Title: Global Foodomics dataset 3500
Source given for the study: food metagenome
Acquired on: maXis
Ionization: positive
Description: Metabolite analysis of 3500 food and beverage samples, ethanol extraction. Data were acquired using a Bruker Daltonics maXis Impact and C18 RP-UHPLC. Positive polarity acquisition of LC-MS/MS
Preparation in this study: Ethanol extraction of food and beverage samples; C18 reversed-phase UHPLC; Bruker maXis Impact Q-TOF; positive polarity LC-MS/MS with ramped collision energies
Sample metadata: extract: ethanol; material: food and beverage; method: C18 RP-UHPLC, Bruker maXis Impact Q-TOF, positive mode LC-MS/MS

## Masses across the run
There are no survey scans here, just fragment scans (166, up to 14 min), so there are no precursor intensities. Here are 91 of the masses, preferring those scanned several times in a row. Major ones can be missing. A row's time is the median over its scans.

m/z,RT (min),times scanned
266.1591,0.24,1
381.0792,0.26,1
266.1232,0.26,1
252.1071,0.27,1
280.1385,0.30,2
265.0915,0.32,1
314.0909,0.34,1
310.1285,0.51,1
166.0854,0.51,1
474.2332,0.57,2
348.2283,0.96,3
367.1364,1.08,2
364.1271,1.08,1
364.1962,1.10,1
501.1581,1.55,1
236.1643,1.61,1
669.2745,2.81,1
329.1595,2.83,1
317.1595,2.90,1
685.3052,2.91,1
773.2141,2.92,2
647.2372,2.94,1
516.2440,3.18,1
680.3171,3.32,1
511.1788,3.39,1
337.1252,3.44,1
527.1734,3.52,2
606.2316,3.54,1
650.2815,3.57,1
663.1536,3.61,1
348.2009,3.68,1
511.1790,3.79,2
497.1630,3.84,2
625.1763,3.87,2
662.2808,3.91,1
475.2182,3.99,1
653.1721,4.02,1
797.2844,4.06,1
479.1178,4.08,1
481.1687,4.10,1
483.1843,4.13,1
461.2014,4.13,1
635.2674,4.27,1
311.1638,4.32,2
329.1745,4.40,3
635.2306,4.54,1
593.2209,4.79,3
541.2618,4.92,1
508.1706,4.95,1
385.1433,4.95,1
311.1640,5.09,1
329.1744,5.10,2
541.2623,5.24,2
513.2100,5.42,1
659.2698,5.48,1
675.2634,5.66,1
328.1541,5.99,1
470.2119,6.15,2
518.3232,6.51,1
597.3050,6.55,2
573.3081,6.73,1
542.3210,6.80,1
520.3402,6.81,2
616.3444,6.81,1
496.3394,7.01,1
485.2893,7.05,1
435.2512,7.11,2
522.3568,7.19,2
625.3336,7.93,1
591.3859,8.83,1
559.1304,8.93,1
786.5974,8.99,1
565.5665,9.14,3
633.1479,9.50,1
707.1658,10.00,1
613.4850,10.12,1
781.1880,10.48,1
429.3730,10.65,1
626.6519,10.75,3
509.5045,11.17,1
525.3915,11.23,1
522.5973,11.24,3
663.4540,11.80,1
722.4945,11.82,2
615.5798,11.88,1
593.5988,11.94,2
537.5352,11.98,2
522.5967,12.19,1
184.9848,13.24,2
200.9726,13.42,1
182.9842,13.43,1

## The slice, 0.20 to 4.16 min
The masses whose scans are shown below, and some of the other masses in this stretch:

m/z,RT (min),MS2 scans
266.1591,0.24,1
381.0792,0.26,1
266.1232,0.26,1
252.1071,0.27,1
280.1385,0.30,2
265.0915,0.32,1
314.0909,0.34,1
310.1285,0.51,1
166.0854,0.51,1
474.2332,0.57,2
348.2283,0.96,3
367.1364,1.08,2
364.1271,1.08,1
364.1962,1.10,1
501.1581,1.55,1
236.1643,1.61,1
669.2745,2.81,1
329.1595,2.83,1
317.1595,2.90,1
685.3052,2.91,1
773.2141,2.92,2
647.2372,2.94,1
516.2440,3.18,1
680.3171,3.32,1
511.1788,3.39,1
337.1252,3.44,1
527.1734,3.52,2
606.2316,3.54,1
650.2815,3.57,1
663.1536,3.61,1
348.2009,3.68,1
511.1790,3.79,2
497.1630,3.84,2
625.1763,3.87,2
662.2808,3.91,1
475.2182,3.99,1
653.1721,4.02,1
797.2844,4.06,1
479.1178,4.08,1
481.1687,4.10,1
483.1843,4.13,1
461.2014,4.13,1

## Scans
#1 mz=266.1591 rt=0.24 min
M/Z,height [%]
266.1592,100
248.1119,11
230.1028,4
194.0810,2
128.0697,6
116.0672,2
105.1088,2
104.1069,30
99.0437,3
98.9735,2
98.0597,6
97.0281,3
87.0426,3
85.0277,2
Tentatively C[N+](C)(C)CCOC1OC(CO)C(O)C(O)C1O or a related isomer (C11H24NO6, [M]+). Class: Organooxygen compounds.
Annotated peaks: 266.1592 C11H24NO6+ precursor; 128.0697 C6H10NO2+; 104.1069 C5H14NO+; 99.0437 C5H7O2+; 98.0597 C5H8NO+; 97.0281 C5H5O2+; 85.0277 C4H5O2+

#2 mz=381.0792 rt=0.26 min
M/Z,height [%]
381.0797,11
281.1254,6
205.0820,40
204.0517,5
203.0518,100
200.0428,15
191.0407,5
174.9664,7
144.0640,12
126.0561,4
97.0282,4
C15H18NaO10+; most likely C15H18O10 as [M+Na]+. No structure assigned. This scan alone may not settle the call.
Annotated peaks: 381.0797 C15H18NaO10+ precursor; 205.0820 C10H14NaO3+; 203.0518 C6H12NaO6+; 200.0428 C10H9NaO3+•; 97.0282 C5H5O2+

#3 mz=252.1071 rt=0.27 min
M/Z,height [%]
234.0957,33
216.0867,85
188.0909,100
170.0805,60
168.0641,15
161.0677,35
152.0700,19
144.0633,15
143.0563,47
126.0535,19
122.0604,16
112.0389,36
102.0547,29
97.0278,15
C9H18NO7+; most likely C9H17NO7 as [M+H]+. No structure assigned. Class: Carboxylic acids and derivatives.
Structure candidates for C9H17NO7 [M+H]+, most likely first: N-(1-Deoxy-1-fructosyl)alanine, CC(NCC1(O)OC(CO)C(O)C1O)C(=O)O 17%; N-(1-deoxy-fructopyranos-1-yl)-alanine betaine, CC(NCC1(O)OCC(O)C(O)C1O)C(=O)O 11%; CC(NCC(=O)C(O)C(O)C(O)CO)C(=O)O 6%; CC(NC(C=O)C(O)C(O)C(O)CO)C(=O)O 4%; CC(NC1(CO)OCC(O)C(O)C1O)C(=O)O 4%; something else 58%
Annotated peaks: 234.0957 C9H16NO6+ (H2O lost); 216.0867 C9H14NO5+ (2 H2O lost); 188.0909 C8H14NO4+ (CH2O2 + H2O lost); 170.0805 C8H12NO3+; 168.0641 C8H10NO3+; 152.0700 C8H10NO2+; 126.0535 C6H8NO2+; 122.0604 C7H8NO+; 112.0389 C5H6NO2+; 102.0547 C4H8NO2+; 97.0278 C5H5O2+

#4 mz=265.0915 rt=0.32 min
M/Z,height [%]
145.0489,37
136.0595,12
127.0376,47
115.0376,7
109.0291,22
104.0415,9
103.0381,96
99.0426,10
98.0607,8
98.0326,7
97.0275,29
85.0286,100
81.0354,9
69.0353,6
The ion is C10H17O8+.
Structure candidates for C10H16O8 [M+H]+, most likely first: Kinsenoside, O=C1CC(OC2OC(CO)C(O)C(O)C2O)CO1 44%; something else 56%
Annotated peaks: 145.0489 C6H9O4+; 127.0376 C6H7O3+; 115.0376 C5H7O3+; 103.0381 C4H7O3+; 97.0275 C5H5O2+; 85.0286 C4H5O2+

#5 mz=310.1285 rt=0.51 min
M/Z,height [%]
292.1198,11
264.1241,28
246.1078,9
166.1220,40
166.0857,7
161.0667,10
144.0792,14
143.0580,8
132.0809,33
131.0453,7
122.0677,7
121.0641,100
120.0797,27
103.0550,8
Best ion formula, uncertain: C15H20NO6+.
Annotated peaks: 166.1220 C10H16NO+; 166.0857 C9H12NO2+; 132.0809 C9H10N+; 121.0641 C8H9O+; 120.0797 C8H10N+

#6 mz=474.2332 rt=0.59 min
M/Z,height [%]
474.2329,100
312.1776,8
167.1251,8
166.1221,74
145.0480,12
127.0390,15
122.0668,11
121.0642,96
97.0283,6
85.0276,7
C22H36NO10+; most likely C22H35NO10 as [M+H]+. No structure assigned. Class: Organooxygen compounds.
Structure candidates for C22H35NO10 [M+H]+, most likely first: CC1OC(Oc2ccc(CCN(C)C)cc2)C(O)C(OC2OC(CO)C(O)C(O)C2O)C1O (in silico) 12%; CC1OC(Oc2ccc(CCN(C)C)cc2)C(O)C(O)C1OC1OC(CO)C(O)C(O)C1O (in silico) 4%; something else 84%
Annotated peaks: 474.2329 C22H36NO10+ precursor; 312.1776 C16H26NO5+; 166.1221 C10H16NO+; 145.0480 C6H9O4+; 127.0390 C6H7O3+; 121.0642 C8H9O+; 97.0283 C5H5O2+; 85.0276 C4H5O2+

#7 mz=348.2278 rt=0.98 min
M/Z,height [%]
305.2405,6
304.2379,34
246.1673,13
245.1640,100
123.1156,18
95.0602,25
Neutral losses: CO2 to 304.2379. Ranked ion formulas (unconfirmed): C19H30N3O3+ 0.58. Top candidate: [M+H]+ of C19H29N3O3. Assuming C19H30N3O3+: assigned ions: 304.2379 C18H30N3O+, 245.1640 C15H21N2O+, 123.1156 C9H15+, 95.0602 C5H7N2+.

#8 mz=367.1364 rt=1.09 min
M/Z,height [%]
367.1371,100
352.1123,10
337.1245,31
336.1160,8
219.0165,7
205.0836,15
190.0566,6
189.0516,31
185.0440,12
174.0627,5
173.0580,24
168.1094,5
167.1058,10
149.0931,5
C16H24NaO8+; most likely C16H24O8 as [M+Na]+. No structure assigned.
Annotated peaks: 367.1371 C16H24NaO8+ precursor; 352.1123 C15H21NaO8+•; 337.1245 C15H22NaO7+ (CH2O lost); 336.1160 C15H21NaO7+•; 205.0836 C10H14NaO3+; 189.0516 C9H10NaO3+; 185.0440 C8H9O5+; 173.0580 C11H9O2+; 167.1058 C10H15O2+; 149.0931 C8H14NaO+

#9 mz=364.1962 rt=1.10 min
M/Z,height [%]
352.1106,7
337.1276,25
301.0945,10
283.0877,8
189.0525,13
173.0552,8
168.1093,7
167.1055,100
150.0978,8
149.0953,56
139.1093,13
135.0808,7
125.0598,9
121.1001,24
C16H30NO8+; most likely C16H26O8 as [M+NH4]+. No structure assigned.
Structure candidates for C16H26O8 [M+NH4]+, most likely first: Rehmapicroside, CC1=C(C(=O)O)C(C)(C)CCC1OC1OC(CO)C(O)C(O)C1O 13%; CC(=CCO)CCC=C(C)C(=O)OC1OC(CO)C(O)C(O)C1O 6%; CC1=C(C=O)C(C)(C)CC(O)C1OC1OC(CO)C(O)C(O)C1O 4%; something else 77%
Annotated peaks: 167.1055 C10H15O2+; 149.0953 C10H13O+; 135.0808 C9H11O+; 125.0598 C7H9O2+; 121.1001 C9H13+

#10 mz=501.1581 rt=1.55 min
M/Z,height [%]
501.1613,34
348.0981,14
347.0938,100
The ion is C20H30NaO13+.
Structure candidates for C20H30O13 [M+Na]+, most likely first: COc1cc(OC)cc(OC2OC(COC3OC(CO)C(O)C(O)C3O)C(O)C(O)C2O)c1 12%; COc1cc(CO)ccc1OC1OC(COC2OC(CO)C(O)C(O)C2O)C(O)C(O)C1O 4%; COc1cc(CO)ccc1OC1OC(CO)C(OC2OC(CO)C(O)C(O)C2O)C(O)C1O 4%; something else 80%

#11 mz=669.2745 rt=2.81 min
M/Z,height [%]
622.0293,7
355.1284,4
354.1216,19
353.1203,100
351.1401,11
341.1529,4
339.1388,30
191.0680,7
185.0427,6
Ranked ion formulas (unconfirmed): C26H46N4O14P+ 0.11.

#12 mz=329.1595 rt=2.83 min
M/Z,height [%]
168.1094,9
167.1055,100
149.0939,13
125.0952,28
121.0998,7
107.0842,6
Best ion formula, uncertain: C16H25O7+. This ion alone may not settle the call.
Annotated peaks: 167.1055 C10H15O2+; 125.0952 C8H13O+; 121.0998 C9H13+; 107.0842 C8H11+

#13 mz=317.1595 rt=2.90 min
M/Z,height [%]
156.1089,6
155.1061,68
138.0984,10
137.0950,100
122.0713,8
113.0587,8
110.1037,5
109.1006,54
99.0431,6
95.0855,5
C15H25O7+; most likely C15H24O7 as [M+H]+. No structure assigned. Class: Organooxygen compounds.
Annotated peaks: 155.1061 C9H15O2+; 137.0950 C9H13O+; 113.0587 C6H9O2+; 109.1006 C8H13+; 99.0431 C5H7O2+; 95.0855 C7H11+

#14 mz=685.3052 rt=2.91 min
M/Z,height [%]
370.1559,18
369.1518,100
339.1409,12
Ranked ion formulas (unconfirmed): C27H50N4O14P+ 0.13; C26H54O18P+ 0.10.

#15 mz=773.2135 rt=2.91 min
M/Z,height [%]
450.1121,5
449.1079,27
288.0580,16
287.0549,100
The ion is C33H41O21+. Class: Flavonoids.
Annotated peaks: 449.1079 C21H21O11+; 287.0549 C15H11O6+

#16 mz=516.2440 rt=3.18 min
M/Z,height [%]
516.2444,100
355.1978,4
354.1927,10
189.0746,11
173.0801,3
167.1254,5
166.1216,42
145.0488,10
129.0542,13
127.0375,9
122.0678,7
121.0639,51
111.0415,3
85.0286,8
The ion is C24H38NO11+.
Annotated peaks: 516.2444 C24H38NO11+ precursor; 189.0746 C8H13O5+; 173.0801 C8H13O4+; 166.1216 C10H16NO+; 145.0488 C6H9O4+; 129.0542 C6H9O3+; 127.0375 C6H7O3+; 121.0639 C8H9O+; 85.0286 C4H5O2+

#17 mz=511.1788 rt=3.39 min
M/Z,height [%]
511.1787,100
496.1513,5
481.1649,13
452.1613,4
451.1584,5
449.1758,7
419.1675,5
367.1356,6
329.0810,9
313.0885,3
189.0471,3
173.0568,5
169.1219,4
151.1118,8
Best ion formula, uncertain: C22H32NaO12+.
Annotated peaks: 511.1787 C22H32NaO12+ precursor; 496.1513 C21H29NaO12+•; 481.1649 C21H30NaO11+ (CH2O lost); 452.1613 C20H29NaO10+•; 449.1758 C21H30NaO9+ (CH2O3 lost); 329.0810 C12H18NaO9+; 313.0885 C12H18NaO8+; 173.0568 C9H10NaO2+; 169.1219 C10H17O2+; 151.1118 C10H15O+

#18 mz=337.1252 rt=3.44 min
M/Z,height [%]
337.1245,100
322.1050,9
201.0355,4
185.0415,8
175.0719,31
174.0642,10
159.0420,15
C15H22NaO7+; most likely C15H22O7 as [M+Na]+. No structure assigned.
Annotated peaks: 337.1245 C15H22NaO7+ precursor; 201.0355 C6H10NaO6+; 185.0415 C6H10NaO5+; 175.0719 C9H12NaO2+; 174.0642 C9H11NaO2+•; 159.0420 C8H8NaO2+

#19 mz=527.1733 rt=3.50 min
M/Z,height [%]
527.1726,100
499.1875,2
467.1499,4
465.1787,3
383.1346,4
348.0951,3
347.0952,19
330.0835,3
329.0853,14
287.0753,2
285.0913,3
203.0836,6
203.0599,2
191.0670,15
C22H32NaO13+; most likely C22H32O13 as [M+Na]+. No structure assigned.
Annotated peaks: 527.1726 C22H32NaO13+ precursor; 467.1499 C20H28NaO11+ (C2H4O2 lost); 329.0853 C14H17O9+; 287.0753 C12H15O8+; 285.0913 C20H13O2+; 191.0670 C9H12NaO3+

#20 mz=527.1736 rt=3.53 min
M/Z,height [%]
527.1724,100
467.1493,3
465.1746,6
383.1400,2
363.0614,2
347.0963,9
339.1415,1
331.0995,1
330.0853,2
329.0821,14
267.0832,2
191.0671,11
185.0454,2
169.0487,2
C22H32NaO13+; most likely C22H32O13 as [M+Na]+. No structure assigned.
Annotated peaks: 527.1724 C22H32NaO13+ precursor; 467.1493 C20H28NaO11+ (C2H4O2 lost); 347.0963 C14H19O10+; 329.0821 C12H18NaO9+; 267.0832 C11H16NaO6+; 191.0671 C9H12NaO3+; 169.0487 C8H9O4+

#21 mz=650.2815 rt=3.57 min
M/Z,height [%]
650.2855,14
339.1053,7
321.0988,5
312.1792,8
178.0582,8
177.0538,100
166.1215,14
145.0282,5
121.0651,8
Best ion formula, uncertain: C32H44NO13+.
Annotated peaks: 650.2855 C32H44NO13+ precursor; 339.1053 C16H19O8+; 312.1792 C16H26NO5+; 177.0538 C10H9O3+; 166.1215 C10H16NO+; 145.0282 C9H5O2+; 121.0651 C8H9O+

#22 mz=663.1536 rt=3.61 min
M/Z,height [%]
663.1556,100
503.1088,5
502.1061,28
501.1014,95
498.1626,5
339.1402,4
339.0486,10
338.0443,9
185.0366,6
C22H35N2O19S+ fits the precursor's mass; [M+H]+ of C22H34N2O19S. Structure not assigned.
Annotated peaks: 663.1556 C22H35N2O19S+ precursor; 185.0366 C7H9N2O2S+

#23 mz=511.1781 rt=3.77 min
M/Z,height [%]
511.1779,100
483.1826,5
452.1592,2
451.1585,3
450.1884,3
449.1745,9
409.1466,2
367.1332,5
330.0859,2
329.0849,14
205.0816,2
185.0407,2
C22H32NaO12+; most likely C22H32O12 as [M+Na]+. No structure assigned. Class: Saccharolipids.
Annotated peaks: 511.1779 C22H32NaO12+ precursor; 483.1826 C21H32NaO11+ (CO lost); 449.1745 C21H30NaO9+ (CH2O3 lost); 367.1332 C16H24NaO8+; 205.0816 C10H14NaO3+; 185.0407 C6H10NaO5+

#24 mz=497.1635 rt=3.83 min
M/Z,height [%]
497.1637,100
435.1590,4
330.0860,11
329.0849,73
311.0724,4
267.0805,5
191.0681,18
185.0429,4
C21H30NaO12+; most likely C21H30O12 as [M+Na]+. No structure assigned.
Annotated peaks: 497.1637 C21H30NaO12+ precursor; 435.1590 C20H28NaO9+ (CH2O3 lost); 311.0724 C12H16NaO8+; 267.0805 C20H11O+; 191.0681 C9H12NaO3+; 185.0429 C8H9O5+

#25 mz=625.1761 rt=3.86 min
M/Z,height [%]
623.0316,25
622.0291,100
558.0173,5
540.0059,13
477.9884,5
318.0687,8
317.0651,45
The ion is C28H33O16+. Some main peaks are unassigned, so the spectrum may be mixed.

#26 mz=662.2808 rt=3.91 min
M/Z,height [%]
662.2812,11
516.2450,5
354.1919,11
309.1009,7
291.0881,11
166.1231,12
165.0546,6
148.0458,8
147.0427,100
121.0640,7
C33H44NO13+; most likely C33H43NO13 as [M+H]+. No structure assigned. Class: Cinnamic acids and derivatives.
Structure candidates for C33H43NO13 [M+H]+, most likely first: CC(=O)OC1C(C)OC(Oc2ccc(CCN(C)C)cc2)C(O)C1OC1OC(COC(=O)C=Cc2ccc(O)cc2)C(O)C(O)C1O (in silico) 10%; something else 90%
Annotated peaks: 662.2812 C33H44NO13+ precursor; 516.2450 C24H38NO11+; 291.0881 C18H13NO3+•; 165.0546 C9H9O3+; 147.0427 C9H7O2+; 121.0640 C8H9O+

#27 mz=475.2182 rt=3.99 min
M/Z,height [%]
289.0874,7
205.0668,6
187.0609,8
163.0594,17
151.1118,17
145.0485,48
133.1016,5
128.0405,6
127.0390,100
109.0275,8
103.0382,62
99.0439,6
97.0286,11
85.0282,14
The ion is C22H35O11+. Class: Saccharolipids.
Annotated peaks: 163.0594 C6H11O5+; 151.1118 C10H15O+; 145.0485 C6H9O4+; 133.1016 C10H13+; 127.0390 C6H7O3+; 109.0275 C6H5O2+; 103.0382 C4H7O3+; 99.0439 C5H7O2+; 97.0286 C5H5O2+; 85.0282 C4H5O2+

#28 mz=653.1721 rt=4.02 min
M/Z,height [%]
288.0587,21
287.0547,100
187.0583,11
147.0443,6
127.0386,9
The ion is C29H33O17+. Class: Flavonoids.
Annotated peaks: 287.0547 C15H11O6+; 187.0583 C8H11O5+; 147.0443 C9H7O2+; 127.0386 C6H7O3+

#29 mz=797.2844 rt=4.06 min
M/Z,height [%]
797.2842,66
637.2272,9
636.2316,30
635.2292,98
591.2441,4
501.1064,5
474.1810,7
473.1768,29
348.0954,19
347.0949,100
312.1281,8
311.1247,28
C35H50NaO19+; most likely C35H50O19 as [M+Na]+. No structure assigned.
Annotated peaks: 797.2842 C35H50NaO19+ precursor; 635.2292 C29H40NaO14+; 473.1768 C23H30NaO9+

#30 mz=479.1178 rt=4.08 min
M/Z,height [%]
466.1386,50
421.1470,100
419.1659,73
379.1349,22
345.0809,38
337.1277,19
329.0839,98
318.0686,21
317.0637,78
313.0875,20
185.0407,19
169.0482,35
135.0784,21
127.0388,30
Best ion formula, uncertain: C22H23O12+.

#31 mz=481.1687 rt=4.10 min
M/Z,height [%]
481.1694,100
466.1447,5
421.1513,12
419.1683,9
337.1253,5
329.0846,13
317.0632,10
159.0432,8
Best ion formula, uncertain: C21H30NaO11+. This scan alone may not settle the call.
Structure candidates for C21H30O11 [M+Na]+, most likely first: Gein, C=CCc1ccc(OC2OC(COC3OCC(O)C(O)C3O)C(O)C(O)C2O)c(OC)c1 9%; Eugenol O-[a-Arabinofuranosyl-(1->6)-b-glucopyranoside], C=CCc1ccc(OC2OC(COC3OC(CO)C(O)C3O)C(O)C(O)C2O)c(OC)c1 6%; 2-Methoxy-4-allylphenyl 6-O-apio-furanosyl-glucopyranoside, C=CCc1ccc(OC2OC(COC3OCC(O)(CO)C3O)C(O)C(O)C2O)c(OC)c1 6%; something else 79%
Annotated peaks: 481.1694 C21H30NaO11+ precursor; 466.1447 C20H27NaO11+•; 419.1683 C20H28NaO8+ (CH2O3 lost); 317.0632 C14H14NaO7+; 159.0432 C10H7O2+

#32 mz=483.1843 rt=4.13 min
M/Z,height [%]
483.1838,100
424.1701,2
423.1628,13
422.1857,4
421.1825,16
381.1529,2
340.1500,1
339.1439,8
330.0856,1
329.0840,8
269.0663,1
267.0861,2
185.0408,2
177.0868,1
Best ion formula, uncertain: C21H32NaO11+.
Structure candidates for C21H32O11 [M+Na]+, most likely first: CC1=C(OC2OC(COC(=O)CC(C)(O)CC(=O)O)C(O)C(O)C2O)C(=O)CC(C)(C)C1 26%; something else 74%
Annotated peaks: 483.1838 C21H32NaO11+ precursor; 421.1825 C20H30NaO8+ (CH2O3 lost); 381.1529 C19H25O8+; 339.1439 C17H23O7+; 267.0861 C13H15O6+; 185.0408 C6H10NaO5+

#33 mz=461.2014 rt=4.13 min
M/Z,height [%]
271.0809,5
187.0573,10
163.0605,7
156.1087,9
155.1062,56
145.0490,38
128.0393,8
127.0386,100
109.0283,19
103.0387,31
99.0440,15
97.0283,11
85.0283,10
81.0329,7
Tentatively CC1=C(OC2OC(COC(=O)CC(C)(O)CC(=O)O)C(O)C(O)C2O)C(=O)CC(C)(C)C1 or a related isomer (C21H32O11, [M+H]+).
Annotated peaks: 271.0809 C12H15O7+; 155.1062 C9H15O2+; 145.0490 C6H9O4+; 127.0386 C6H7O3+; 109.0283 C6H5O2+; 103.0387 C4H7O3+; 99.0440 C5H7O2+; 97.0283 C5H5O2+; 85.0283 C4H5O2+; 81.0329 C5H5O+

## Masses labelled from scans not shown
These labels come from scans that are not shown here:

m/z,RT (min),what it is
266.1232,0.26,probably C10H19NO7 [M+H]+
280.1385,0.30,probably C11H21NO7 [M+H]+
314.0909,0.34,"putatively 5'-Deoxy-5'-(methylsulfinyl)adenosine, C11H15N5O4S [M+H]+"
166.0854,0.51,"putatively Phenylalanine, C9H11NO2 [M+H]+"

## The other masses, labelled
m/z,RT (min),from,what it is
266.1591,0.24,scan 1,"tentatively C[N+](C)(C)CCOC1OC(CO)C(O)C(O)C1O or an isomer, C11H24NO6 [M]+"
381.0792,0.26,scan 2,probably C15H18O10 [M+Na]+
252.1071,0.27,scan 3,probably C9H17NO7 [M+H]+
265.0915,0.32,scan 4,C10H17O8+
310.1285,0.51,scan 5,tentatively C15H20NO6+
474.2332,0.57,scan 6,probably C22H35NO10 [M+H]+
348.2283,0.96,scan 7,unknown
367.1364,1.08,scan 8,probably C16H24O8 [M+Na]+
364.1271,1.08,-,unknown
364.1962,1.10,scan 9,probably C16H26O8 [M+NH4]+
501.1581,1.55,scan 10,C20H30NaO13+
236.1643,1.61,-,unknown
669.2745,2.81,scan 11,unknown
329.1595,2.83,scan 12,tentatively C16H25O7+
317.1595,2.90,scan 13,probably C15H24O7 [M+H]+
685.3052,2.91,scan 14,unknown
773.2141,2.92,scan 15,C33H41O21+
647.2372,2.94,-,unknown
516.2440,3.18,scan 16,C24H38NO11+
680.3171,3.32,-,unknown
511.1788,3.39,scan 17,tentatively C22H32NaO12+
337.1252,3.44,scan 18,probably C15H22O7 [M+Na]+
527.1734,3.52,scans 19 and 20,probably C22H32O13 [M+Na]+
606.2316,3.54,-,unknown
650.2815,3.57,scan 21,tentatively C32H44NO13+
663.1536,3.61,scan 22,probably C22H34N2O19S [M+H]+
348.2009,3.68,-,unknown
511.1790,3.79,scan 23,probably C22H32O12 [M+Na]+
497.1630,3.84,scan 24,probably C21H30O12 [M+Na]+
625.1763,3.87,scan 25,probably C28H33O16+ (the spectrum may be mixed)
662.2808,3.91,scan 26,probably C33H43NO13 [M+H]+
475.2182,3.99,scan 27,C22H35O11+
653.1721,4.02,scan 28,C29H33O17+
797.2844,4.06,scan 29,probably C35H50O19 [M+Na]+
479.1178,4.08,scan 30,tentatively C22H23O12+
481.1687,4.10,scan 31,tentatively C21H30NaO11+
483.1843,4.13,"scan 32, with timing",probably [M+Na]+ of the molecule that gives 461.2014 (C21H32O11)
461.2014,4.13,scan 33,"tentatively CC1=C(OC2OC(COC(=O)CC(C)(O)CC(=O)O)C(O)C(O)C2O)C(=O)CC(C)(C)C1 or an isomer, C21H32O11 [M+H]+"

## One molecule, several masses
- At 4.13 min, 2 masses probably come from one molecule, tentatively CC1=C(OC2OC(COC(=O)CC(C)(O)CC(=O)O)C(O)C(O)C2O)C(=O)CC(C)(C)C1 or an isomer (C21H32O11): 461.2014 [M+H]+ and 483.1843 [M+Na]+.